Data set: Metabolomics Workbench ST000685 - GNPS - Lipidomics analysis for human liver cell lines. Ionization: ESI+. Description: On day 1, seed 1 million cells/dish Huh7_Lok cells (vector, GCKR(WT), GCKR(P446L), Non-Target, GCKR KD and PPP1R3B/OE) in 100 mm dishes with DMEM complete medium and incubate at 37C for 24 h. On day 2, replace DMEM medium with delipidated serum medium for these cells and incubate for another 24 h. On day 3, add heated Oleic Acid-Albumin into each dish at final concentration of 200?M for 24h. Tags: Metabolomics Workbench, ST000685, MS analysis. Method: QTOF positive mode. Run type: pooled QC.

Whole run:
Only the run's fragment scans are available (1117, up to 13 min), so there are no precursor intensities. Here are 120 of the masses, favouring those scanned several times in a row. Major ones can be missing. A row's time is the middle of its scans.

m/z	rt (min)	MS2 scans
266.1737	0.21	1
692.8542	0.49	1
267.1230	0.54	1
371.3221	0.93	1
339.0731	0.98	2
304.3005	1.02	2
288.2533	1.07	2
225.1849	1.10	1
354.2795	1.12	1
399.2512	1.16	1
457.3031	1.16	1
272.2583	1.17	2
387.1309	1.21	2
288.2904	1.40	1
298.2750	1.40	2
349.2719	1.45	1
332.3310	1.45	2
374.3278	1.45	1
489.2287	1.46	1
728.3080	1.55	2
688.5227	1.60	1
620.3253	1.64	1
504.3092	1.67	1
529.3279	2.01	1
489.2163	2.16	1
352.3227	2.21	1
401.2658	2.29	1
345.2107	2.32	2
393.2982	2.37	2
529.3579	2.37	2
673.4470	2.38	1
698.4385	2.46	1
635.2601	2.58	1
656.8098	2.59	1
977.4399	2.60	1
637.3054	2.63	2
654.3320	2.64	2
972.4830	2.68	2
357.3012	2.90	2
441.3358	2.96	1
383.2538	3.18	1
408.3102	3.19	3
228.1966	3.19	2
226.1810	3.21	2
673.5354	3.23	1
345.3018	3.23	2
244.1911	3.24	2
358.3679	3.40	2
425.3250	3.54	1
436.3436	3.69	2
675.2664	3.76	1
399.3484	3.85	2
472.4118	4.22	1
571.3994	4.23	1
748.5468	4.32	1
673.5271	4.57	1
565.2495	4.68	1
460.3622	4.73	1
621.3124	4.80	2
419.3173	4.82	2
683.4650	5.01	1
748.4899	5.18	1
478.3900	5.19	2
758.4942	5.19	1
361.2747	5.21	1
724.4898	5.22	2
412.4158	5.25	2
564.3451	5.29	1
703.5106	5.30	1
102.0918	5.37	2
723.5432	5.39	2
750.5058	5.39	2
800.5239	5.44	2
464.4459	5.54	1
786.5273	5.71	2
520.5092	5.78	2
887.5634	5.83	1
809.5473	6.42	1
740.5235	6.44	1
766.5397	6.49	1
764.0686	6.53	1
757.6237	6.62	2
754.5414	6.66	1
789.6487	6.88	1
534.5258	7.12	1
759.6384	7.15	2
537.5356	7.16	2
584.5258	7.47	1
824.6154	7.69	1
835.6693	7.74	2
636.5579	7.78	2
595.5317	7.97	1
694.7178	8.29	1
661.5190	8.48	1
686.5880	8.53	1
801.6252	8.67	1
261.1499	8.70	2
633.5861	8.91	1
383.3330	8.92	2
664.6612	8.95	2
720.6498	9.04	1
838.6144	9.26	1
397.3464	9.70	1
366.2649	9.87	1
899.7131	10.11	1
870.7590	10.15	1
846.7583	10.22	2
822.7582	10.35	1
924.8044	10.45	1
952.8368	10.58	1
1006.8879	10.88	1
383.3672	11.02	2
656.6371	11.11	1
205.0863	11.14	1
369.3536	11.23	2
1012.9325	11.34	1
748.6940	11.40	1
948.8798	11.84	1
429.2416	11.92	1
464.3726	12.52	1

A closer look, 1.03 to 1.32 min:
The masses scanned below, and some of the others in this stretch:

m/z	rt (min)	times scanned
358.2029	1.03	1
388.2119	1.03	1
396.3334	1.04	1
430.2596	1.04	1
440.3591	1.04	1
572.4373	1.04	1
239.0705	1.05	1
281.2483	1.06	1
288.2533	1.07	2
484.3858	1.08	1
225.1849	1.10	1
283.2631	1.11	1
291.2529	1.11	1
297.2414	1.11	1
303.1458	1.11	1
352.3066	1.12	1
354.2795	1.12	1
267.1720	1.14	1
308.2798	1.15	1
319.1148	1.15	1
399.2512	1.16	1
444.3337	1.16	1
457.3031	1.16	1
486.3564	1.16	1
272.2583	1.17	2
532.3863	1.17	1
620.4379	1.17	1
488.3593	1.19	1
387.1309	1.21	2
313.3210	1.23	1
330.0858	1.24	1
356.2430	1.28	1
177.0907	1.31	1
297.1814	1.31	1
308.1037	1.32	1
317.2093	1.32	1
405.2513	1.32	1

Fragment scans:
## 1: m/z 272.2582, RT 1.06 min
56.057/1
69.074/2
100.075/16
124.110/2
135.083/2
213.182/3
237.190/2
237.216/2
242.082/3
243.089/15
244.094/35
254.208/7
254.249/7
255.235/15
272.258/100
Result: Composition C16H34NO2+; not identified further. A better scan would help confirm this.

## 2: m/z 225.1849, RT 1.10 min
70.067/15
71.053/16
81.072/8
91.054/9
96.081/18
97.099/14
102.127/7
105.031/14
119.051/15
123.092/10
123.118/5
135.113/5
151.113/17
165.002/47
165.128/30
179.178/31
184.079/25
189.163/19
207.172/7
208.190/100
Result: Mass differences fit 2 H2O to 189.163, CH2O2 to 179.178. By mass alone: 165.128 C11H17O+, 102.127 C6H16N+.

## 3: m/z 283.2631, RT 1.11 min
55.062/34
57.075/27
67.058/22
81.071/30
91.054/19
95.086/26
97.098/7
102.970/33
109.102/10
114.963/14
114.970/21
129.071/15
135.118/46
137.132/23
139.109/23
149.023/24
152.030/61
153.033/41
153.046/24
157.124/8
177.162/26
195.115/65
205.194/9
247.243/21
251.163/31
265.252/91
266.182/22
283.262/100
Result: C18H35O2+; most likely C18H34O2 as [M+H]+. No structure assigned.

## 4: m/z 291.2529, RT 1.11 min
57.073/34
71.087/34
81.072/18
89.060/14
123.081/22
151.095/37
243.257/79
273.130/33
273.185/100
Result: By mass alone: 89.060 C4H9O2+.

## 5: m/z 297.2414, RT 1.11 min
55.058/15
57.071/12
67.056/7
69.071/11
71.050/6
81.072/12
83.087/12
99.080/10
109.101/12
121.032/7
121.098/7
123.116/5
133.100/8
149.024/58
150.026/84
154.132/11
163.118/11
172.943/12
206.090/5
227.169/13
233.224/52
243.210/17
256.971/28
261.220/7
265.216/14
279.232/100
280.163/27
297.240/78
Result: Composition C18H33O3+; not identified further. A better scan would help confirm this.

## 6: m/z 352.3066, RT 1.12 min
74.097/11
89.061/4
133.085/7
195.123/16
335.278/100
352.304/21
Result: C18H42NO5+; most likely C18H38O5 as [M+NH4]+. No structure assigned. (p = 0.92).
Possible structures for C18H38O5 [M+NH4]+ (probability):
2-[2-[2-(2-decoxyethoxy)ethoxy]ethoxy]ethanol, CCCCCCCCCCOCCOCCOCCOCCO (0.49)
2-[2-[2-[2-(8-methylnonoxy)ethoxy]ethoxy]ethoxy]ethanol, CC(C)CCCCCCCOCCOCCOCCOCCO (0.04)
something else (0.47)
Peak assignments:
195.123: C8H19O5+
335.278: C18H39O5+ (NH3 lost)
352.304: C18H42NO5+ precursor

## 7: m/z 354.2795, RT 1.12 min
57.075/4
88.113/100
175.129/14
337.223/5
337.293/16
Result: By mass alone: 88.113 C5H14N+. Ranked ion formulas (unconfirmed): C24H36NO+, score 0.60. The first would be C24H35NO as [M+H]+.

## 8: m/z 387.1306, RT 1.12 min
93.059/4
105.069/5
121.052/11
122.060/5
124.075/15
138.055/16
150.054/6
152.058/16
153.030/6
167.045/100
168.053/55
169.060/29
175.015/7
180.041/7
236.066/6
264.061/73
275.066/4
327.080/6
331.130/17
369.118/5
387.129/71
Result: C18H19N4O6+; most likely C18H18N4O6 as [M+H]+. No structure assigned. (p = 0.92).
Possible structures for C18H18N4O6 [M+H]+ (probability):
COc1cc([N+](=O)[O-])ccc1N=NC(C(C)=O)C(=O)Nc1ccccc1OC (0.49)
COc1ccc(N=NC(C(C)=O)C(=O)Nc2ccccc2OC)c([N+](=O)[O-])c1 (0.18)
something else (0.33)
Peak assignments:
105.069: C8H9+
121.052: C7H7NO+•
122.060: C7H8NO+
124.075: C7H10NO+
138.055: C7H8NO2+
150.054: C8H8NO2+
152.058: C7H8N2O2+•
153.030: C6H5N2O3+
167.045: C7H7N2O3+
168.053: C7H8N2O3+•
169.060: C7H9N2O3+
180.041: C7H6N3O3+
236.066: C10H10N3O4+
264.061: C11H10N3O5+
275.066: C13H11N2O5+
331.130: C17H19N2O5+ (CN2O lost)
369.118: C18H17N4O5+ (H2O lost)
387.129: C18H19N4O6+ precursor

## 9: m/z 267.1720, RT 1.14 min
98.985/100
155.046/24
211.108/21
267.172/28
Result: Best structure, with high confidence: Tributyl phosphate, CCCCOP(=O)(OCCCC)OCCCC (C12H27O4P, [M+H]+). (p = 0.92). Class: Organic phosphoric acids and derivatives.
Possible structures for C12H27O4P [M+H]+ (probability):
Tributyl phosphate, CCCCOP(=O)(OCCCC)OCCCC (0.92)
something else (0.08)
Peak assignments:
98.985: H4O4P+
155.046: C4H12O4P+
211.108: C8H20O4P+ (*OP(=O)(OCCCC)OCCCC)
267.172: C12H28O4P+ precursor

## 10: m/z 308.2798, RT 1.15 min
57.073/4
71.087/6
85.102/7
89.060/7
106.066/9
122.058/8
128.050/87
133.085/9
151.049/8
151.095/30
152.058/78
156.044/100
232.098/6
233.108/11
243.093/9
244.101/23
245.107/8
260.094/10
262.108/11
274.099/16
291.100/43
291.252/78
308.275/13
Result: Best ion formula, uncertain: C16H38NO4+. This spectrum alone may not be enough to confirm it.

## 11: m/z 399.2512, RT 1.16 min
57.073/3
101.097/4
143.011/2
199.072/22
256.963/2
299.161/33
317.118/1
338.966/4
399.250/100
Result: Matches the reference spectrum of Tri(butoxyethyl)phosphate. Formula C18H39O7P, ion [M+H]+, structure C(COCCCC)OP(=O)(OCCOCCCC)OCCOCCCC.
Peak assignments:
101.097: C6H13O+ (*CCOCCCC)
143.011: C2H8O5P+
199.072: C6H16O5P+
299.161: C12H28O6P+ (*OP(=O)(OCCOCCCC)OCCOCCCC)
399.250: C18H40O7P+ precursor

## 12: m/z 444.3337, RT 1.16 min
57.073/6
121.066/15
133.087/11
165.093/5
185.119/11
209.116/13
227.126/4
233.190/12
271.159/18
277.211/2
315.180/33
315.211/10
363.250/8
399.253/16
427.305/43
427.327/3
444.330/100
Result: Composition C24H46NO6+; not identified further. (p = 1.00). Class: Benzene and substituted derivatives.
Peak assignments:
185.119: C13H15N+•
209.116: C12H17O3+
227.126: C12H19O4+
233.190: C16H25O+
315.180: C16H27O6+
363.250: C22H35O4+
427.305: C24H43O6+ (NH3 lost)
444.330: C24H46NO6+ precursor

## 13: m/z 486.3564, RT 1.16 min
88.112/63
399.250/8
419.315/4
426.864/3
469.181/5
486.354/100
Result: By mass alone: 88.112 C5H14N+. Ranked ion formulas (unconfirmed): C30H48NO4+, score 0.14.

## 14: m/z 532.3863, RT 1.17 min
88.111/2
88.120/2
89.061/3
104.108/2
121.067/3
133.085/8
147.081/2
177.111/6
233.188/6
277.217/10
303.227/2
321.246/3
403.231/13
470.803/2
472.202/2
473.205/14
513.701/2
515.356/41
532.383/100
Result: Likely CC(C)(C)CC(C)(C)c1ccc(OCCOCCOCCOCCOCCOCCOCCO)cc1 (C28H50O8, [M+NH4]+). (p = 0.72). Class: Benzene and substituted derivatives.
Possible structures for C28H50O8 [M+NH4]+ (probability):
CC(C)(C)CC(C)(C)c1ccc(OCCOCCOCCOCCOCCOCCOCCO)cc1 (0.72)
CCCCCC(C)(C)c1ccc(OCCOCCOCCOCCOCCOCCOCCO)cc1 (0.03)
something else (0.25)
Peak assignments:
147.081: C10H11O+
277.217: C18H29O2+ (*CCOCCOc1ccc(C(C)(C)CC(C)(C)C)cc1)
403.231: C20H35O8+ (*c1ccc(OCCOCCOCCOCCOCCOCCOCCO)cc1)
515.356: C28H51O8+ (NH3 lost)
532.383: C28H54NO8+ precursor

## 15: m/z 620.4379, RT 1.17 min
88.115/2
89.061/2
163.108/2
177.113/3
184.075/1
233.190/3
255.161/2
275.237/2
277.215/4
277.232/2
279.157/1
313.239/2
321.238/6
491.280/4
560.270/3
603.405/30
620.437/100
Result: Composition C32H62NO10+; not identified further. A better scan would help confirm this.

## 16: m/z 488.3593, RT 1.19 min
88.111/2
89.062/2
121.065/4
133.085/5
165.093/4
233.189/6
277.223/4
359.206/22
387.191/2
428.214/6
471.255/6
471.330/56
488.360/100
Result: Likely CC(C)(C)CC(C)(C)c1ccc(OCCOCCOCCOCCOCCOCCO)cc1 (C26H46O7, [M+NH4]+). (p = 0.76). Class: Benzene and substituted derivatives.
Possible structures for C26H46O7 [M+NH4]+ (probability):
CC(C)(C)CC(C)(C)c1ccc(OCCOCCOCCOCCOCCOCCO)cc1 (0.76)
something else (0.24)
Peak assignments:
121.065: C8H9O+
233.189: C16H25O+ (*CCOc1ccc(C(C)(C)CC(C)(C)C)cc1)
359.206: C18H31O7+ (*c1ccc(OCCOCCOCCOCCOCCOCCO)cc1)
471.330: C26H47O7+ (NH3 lost)
488.360: C26H50NO7+ precursor

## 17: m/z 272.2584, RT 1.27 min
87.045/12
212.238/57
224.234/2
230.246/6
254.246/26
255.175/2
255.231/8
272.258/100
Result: C16H34NO2+; most likely C16H33NO2 as [M+H]+. No structure assigned. (p = 0.95).
Possible structures for C16H33NO2 [M+H]+ (probability):
CCCCCCCCCCCCNCCOC(C)=O (in silico) (0.13)
something else (0.87)
Peak assignments:
212.238: C14H30N+ (C2H4O2 lost)
230.246: C14H32NO+ (C2H2O lost)
254.246: C16H32NO+ (H2O lost)
255.231: C16H31O2+ (NH3 lost)
272.258: C16H34NO2+ precursor

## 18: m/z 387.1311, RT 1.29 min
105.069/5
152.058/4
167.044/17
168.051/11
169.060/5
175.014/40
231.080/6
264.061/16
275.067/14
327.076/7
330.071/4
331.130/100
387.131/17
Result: C18H19N4O6+; most likely C18H18N4O6 as [M+H]+. No structure assigned. A better scan would help confirm this. (p = 0.85).
Possible structures for C18H18N4O6 [M+H]+ (probability):
COc1cc([N+](=O)[O-])ccc1N=NC(C(C)=O)C(=O)Nc1ccccc1OC (0.40)
COc1ccc(N=NC(C(C)=O)C(=O)Nc2ccccc2OC)c([N+](=O)[O-])c1 (0.15)
something else (0.45)
Peak assignments:
105.069: C8H9+
167.044: C7H7N2O3+
168.051: C4H10NO6+
169.060: C7H9N2O3+
264.061: C11H10N3O5+
275.067: C13H11N2O5+
330.071: C15H12N3O6+ (C3H7N lost)
331.130: C17H19N2O5+ (CN2O lost)
387.131: C18H19N4O6+ precursor

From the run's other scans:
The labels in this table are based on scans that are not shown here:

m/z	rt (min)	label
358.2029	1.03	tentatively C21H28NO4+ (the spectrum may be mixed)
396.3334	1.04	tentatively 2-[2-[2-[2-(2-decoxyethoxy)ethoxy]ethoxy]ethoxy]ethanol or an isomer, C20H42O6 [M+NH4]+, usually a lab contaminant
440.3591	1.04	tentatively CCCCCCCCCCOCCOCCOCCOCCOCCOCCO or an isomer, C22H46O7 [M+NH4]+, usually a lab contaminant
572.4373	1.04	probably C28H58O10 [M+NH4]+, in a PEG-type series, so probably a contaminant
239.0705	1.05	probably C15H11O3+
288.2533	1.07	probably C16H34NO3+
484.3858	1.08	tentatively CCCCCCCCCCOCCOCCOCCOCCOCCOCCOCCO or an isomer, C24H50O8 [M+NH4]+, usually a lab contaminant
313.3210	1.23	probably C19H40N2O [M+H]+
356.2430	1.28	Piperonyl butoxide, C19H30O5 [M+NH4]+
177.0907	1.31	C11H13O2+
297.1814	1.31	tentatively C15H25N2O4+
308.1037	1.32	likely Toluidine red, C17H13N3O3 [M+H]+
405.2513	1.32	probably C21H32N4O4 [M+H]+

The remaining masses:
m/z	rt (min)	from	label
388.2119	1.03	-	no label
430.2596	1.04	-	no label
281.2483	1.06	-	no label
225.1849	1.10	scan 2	no label
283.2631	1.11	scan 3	probably C18H34O2 [M+H]+
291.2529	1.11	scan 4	no label
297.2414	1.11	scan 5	probably C18H33O3+
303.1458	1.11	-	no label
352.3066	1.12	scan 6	probably C18H38O5 [M+NH4]+, in a PEG-type series, so probably a contaminant
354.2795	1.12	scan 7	no label
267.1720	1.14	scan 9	Tributyl phosphate, C12H27O4P [M+H]+, usually a lab contaminant
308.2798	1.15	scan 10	tentatively C16H38NO4+, in a PEG-type series, so probably a contaminant
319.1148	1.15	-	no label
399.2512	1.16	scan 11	putatively Tri(butoxyethyl)phosphate, C18H39O7P [M+H]+, usually a lab contaminant
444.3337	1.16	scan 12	C24H46NO6+
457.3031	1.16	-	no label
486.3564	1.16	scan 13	no label
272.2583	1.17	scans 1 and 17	probably C16H33NO2 [M+H]+
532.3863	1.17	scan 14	likely CC(C)(C)CC(C)(C)c1ccc(OCCOCCOCCOCCOCCOCCOCCO)cc1, C28H50O8 [M+NH4]+, usually a lab contaminant
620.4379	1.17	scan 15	probably C32H62NO10+
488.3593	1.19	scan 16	likely CC(C)(C)CC(C)(C)c1ccc(OCCOCCOCCOCCOCCOCCO)cc1, C26H46O7 [M+NH4]+, usually a lab contaminant
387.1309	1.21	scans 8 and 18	probably C18H18N4O6 [M+H]+
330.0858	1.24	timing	probably [M+Na]+ of the molecule that gives 308.1037 (likely Toluidine red)
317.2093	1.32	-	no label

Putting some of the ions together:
- At 1.32 min, 2 masses probably come from one molecule, likely Toluidine red (C17H13N3O3): 308.1037 [M+H]+ and 330.0858 [M+Na]+.